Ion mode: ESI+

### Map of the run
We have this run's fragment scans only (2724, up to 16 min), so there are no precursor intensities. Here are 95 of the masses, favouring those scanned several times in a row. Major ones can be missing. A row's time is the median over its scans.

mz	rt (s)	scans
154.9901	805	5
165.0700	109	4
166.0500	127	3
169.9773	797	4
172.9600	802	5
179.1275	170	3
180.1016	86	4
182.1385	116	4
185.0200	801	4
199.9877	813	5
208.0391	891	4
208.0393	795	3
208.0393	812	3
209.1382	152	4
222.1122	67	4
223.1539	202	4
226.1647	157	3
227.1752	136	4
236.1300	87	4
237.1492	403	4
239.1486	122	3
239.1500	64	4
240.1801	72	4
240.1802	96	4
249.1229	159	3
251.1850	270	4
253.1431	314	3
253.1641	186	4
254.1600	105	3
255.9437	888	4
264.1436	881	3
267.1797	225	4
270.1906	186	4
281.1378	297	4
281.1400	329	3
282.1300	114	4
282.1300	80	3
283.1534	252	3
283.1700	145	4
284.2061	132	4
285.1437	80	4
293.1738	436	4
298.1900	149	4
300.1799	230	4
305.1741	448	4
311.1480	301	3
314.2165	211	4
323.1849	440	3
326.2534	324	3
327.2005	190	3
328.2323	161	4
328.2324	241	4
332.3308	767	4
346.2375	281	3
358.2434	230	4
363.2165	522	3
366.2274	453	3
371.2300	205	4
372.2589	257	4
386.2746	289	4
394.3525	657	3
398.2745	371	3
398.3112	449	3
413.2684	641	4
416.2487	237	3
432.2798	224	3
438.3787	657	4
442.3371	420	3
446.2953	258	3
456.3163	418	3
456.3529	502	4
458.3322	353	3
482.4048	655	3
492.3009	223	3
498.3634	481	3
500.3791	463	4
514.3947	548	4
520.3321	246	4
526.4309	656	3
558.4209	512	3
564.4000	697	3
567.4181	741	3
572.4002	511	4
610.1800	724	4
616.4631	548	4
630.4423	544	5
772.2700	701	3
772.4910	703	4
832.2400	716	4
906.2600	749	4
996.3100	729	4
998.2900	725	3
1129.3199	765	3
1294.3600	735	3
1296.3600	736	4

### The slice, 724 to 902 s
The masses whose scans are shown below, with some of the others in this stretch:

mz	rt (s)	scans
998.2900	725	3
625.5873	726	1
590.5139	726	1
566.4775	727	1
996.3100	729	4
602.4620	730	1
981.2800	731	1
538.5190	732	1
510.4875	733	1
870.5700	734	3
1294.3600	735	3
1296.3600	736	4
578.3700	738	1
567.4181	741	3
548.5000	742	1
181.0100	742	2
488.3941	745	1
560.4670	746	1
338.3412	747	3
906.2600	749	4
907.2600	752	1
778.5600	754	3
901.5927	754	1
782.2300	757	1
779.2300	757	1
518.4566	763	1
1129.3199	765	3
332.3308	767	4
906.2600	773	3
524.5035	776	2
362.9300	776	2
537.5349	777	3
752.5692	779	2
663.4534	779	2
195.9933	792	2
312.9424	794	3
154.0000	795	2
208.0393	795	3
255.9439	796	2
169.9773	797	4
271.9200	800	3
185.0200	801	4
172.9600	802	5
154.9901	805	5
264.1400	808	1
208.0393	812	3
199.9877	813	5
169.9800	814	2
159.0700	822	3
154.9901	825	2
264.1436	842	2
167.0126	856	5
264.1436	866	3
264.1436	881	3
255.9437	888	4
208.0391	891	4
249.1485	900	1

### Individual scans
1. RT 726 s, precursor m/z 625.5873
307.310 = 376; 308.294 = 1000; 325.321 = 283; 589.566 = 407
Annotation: Composition C38H77N2O4+; not identified further. (p = 0.97). Class: Fatty Acyls.
Peak assignments: 307.310 C20H39N2+; 308.294 C20H38NO+; 325.321 C20H41N2O+; 589.566 C38H73N2O2+ (loss of 2 H2O)

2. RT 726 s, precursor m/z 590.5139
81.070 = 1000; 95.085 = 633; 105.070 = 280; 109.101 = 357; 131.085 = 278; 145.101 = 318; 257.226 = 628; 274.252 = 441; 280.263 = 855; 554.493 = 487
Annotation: Composition C37H68NO4+; not identified further. (p = 0.98).
Peak assignments: 81.070 C6H9+; 95.085 C7H11+; 105.070 C8H9+; 109.101 C8H13+; 131.085 C10H11+; 257.226 C19H29+; 274.252 C19H32N+; 280.263 C18H34NO+; 554.493 C37H64NO2+ (loss of 2 H2O)

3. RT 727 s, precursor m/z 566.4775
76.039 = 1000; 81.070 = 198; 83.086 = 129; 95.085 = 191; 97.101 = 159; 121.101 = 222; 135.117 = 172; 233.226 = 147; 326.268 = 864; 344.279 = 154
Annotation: Composition C34H64NO5+; not identified further. (p = 1.00). Class: Carboxylic acids and derivatives.
Peak assignments: 76.039 C2H6NO2+; 81.070 C6H9+; 83.086 C6H11+; 95.085 C7H11+; 97.101 C7H13+; 135.117 C10H15+; 233.226 C17H29+; 326.268 C19H36NO3+; 344.279 C19H38NO4+

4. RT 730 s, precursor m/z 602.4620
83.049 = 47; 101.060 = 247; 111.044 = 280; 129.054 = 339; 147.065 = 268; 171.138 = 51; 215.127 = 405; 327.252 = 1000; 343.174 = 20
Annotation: Likely formula C33H60O8 ([M+NH4]+, ion C33H64NO8+). (p = 0.94).
Peak assignments: 83.049 C5H7O+; 101.060 C5H9O2+; 111.044 C6H7O2+; 129.054 C6H9O3+; 147.065 C6H11O4+; 171.138 C10H19O2+; 215.127 C11H19O4+; 327.252 C19H35O4+
Candidates for C33H60O8 [M+NH4]+, with the chance of each: CCCCC(CC)COC(=O)CCCCC(=O)OCC(C)(C)COC(=O)CCCCC(=O)OCC(CC)CCCC (in silico), p=11%; other, p=89%

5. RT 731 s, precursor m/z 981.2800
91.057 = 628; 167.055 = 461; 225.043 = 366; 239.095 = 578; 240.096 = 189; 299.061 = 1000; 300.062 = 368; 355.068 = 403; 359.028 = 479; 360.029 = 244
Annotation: Formula: undetermined. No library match.

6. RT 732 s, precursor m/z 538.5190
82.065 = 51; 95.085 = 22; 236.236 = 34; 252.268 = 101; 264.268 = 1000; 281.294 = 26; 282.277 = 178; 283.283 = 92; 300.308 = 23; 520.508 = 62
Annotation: [M+H]+ of Cer 18:1;O2/16:0, C34H67NO3; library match, given at the level the spectrum supports. Double-bond positions are not determined. Belongs to ceramide.
Peak assignments: 82.065 C5H8N+; 252.268 C17H34N+; 264.268 C18H34N+; 520.508 C34H66NO2+ (loss of H2O)

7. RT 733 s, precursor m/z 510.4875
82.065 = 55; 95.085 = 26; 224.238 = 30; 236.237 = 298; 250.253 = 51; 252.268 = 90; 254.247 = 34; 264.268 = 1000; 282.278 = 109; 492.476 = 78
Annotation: Level 3: Cer 18:1;O2/14:0 | C32H63NO3 | [M+H]+.
Peak assignments: 82.065 C5H8N+; 236.237 C16H30N+; 250.253 C17H32N+; 252.268 C17H34N+; 264.268 C18H34N+; 282.278 C18H36NO+; 492.476 C32H62NO2+ (loss of H2O)

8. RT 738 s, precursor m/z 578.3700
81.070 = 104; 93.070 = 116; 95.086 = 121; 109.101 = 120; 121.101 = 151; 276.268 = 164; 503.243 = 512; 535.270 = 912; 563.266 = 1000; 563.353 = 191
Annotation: Small ions: 109.101 C8H13+, 95.086 C7H11+, 93.070 C7H9+, 81.070 C6H9+. Formula: undetermined. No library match.

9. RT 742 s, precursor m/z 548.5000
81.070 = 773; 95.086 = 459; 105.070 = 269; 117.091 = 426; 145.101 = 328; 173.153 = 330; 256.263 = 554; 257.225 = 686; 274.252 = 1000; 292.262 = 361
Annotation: Small ions: 173.153 C10H21O2+, 117.091 C6H13O2+, 105.070 C8H9+, 95.086 C7H11+, 81.070 C6H9+. Formula: undetermined. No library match.

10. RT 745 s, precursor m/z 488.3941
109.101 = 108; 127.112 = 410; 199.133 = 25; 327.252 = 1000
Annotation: Composition C27H54NO6+; not identified further. (p = 1.00). Class: Glycerolipids.
Peak assignments: 109.101 C8H13+; 127.112 C8H15O+; 327.252 C19H35O4+

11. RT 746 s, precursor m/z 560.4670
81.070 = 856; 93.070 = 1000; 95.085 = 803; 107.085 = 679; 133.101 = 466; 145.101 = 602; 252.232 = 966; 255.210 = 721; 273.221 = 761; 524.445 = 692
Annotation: Tentative composition C35H62NO4+. (p = 0.79).
Peak assignments: 81.070 C6H9+; 93.070 C7H9+; 95.085 C7H11+; 107.085 C8H11+; 252.232 C16H30NO+; 255.210 C19H27+; 273.221 C19H29O+; 524.445 C35H58NO2+ (loss of 2 H2O)

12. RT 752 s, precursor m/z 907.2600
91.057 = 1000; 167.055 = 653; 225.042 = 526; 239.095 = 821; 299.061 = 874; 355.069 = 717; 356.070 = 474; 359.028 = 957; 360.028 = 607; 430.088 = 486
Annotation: Reads as siloxane background ion. (p = 0.95)

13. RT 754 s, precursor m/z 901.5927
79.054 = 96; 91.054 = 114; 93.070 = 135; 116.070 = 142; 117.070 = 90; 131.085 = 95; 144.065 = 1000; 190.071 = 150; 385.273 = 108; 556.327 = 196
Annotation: Small ions: 144.065 C6H10NO3+, 131.085 C10H11+, 117.070 C9H9+, 116.070 C5H10NO2+, 93.070 C7H9+, 91.054 C7H7+, 79.054 C6H7+. Formula: undetermined. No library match.

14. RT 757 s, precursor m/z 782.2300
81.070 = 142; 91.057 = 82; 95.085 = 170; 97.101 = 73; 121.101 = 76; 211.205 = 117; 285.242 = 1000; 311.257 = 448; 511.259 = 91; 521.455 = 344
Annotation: Small ions: 97.101 C7H13+, 95.085 C7H11+, 81.070 C6H9+. Formula: undetermined. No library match.

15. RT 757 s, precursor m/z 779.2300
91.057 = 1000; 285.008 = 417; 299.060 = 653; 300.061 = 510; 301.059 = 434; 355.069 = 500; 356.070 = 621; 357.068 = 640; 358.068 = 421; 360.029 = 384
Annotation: Formula: undetermined. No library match.

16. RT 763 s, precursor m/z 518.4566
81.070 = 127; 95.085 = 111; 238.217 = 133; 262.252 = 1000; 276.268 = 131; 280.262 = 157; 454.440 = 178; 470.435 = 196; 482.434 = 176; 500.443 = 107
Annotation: Probably Cer 33:4;O2, C33H59NO3, as [M+H]+. (p = 0.86).
Peak assignments: 81.070 C6H9+; 95.085 C7H11+; 238.217 C15H28NO+; 262.252 C18H32N+; 276.268 C19H34N+; 280.262 C18H34NO+; 454.440 C32H56N+ (loss of CH2O2 + H2O); 470.435 C32H56NO+ (loss of CH4O2); 482.434 C33H56NO+ (loss of 2 H2O)

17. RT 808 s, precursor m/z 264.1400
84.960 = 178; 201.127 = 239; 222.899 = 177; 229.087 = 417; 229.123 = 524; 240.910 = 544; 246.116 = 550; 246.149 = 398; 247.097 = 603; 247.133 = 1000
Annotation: Formula: undetermined. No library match.

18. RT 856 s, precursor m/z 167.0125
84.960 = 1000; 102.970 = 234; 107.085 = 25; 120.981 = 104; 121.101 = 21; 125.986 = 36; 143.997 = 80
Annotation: Reads as inorganic or metal-containing ion. (p = 0.80)

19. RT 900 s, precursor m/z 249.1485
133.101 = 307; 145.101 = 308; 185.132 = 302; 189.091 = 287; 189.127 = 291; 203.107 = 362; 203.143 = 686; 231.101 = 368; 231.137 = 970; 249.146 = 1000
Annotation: Mass differences fit H2O to 231.137, CH2O2 to 203.143, C2H6O to 203.107, CH2O2 + H2O to 185.132. Formula: undetermined. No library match.

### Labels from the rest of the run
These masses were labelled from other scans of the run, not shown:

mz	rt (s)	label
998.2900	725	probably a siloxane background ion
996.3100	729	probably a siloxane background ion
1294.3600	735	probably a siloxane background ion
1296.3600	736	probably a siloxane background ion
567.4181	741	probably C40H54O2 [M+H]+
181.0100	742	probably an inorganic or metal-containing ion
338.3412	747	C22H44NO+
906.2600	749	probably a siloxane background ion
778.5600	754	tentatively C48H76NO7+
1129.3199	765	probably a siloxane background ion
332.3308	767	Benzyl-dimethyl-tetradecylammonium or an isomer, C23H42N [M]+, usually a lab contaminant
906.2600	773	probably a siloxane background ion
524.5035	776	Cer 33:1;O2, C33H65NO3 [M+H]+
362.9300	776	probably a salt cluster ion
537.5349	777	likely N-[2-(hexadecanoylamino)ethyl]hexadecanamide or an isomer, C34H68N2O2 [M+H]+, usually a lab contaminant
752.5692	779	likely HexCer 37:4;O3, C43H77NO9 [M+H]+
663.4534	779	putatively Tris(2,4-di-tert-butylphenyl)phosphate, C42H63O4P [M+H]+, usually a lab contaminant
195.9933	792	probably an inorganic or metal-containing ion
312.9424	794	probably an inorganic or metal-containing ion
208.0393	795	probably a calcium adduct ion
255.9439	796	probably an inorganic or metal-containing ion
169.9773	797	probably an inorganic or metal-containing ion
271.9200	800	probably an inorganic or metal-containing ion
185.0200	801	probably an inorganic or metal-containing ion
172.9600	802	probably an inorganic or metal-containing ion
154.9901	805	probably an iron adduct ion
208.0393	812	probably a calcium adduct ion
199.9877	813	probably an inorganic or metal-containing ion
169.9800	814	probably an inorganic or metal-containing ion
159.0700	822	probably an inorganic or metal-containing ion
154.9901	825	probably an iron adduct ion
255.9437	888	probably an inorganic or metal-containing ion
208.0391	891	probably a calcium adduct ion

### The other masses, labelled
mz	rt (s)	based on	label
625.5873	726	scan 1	C38H77N2O4+
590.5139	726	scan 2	C37H68NO4+
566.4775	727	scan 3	C34H64NO5+
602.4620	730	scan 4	probably C33H60O8 [M+NH4]+
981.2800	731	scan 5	unknown
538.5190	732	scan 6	putatively Cer 18:1;O2/16:0, C34H67NO3 [M+H]+
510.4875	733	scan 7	Cer 18:1;O2/14:0, C32H63NO3 [M+H]+
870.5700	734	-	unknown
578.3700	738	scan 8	unknown
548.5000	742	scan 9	unknown
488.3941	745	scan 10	C27H54NO6+
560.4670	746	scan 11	tentatively C35H62NO4+
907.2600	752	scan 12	probably a siloxane background ion
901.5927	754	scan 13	unknown
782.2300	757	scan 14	unknown
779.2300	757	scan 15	unknown
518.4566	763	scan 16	likely Cer 33:4;O2, C33H59NO3 [M+H]+
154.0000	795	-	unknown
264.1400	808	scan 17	unknown
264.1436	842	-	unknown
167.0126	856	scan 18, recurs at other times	probably an inorganic or metal-containing ion (perhaps background, or a peak's tail)
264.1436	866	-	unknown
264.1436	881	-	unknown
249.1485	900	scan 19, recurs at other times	unknown (perhaps background, or a peak's tail)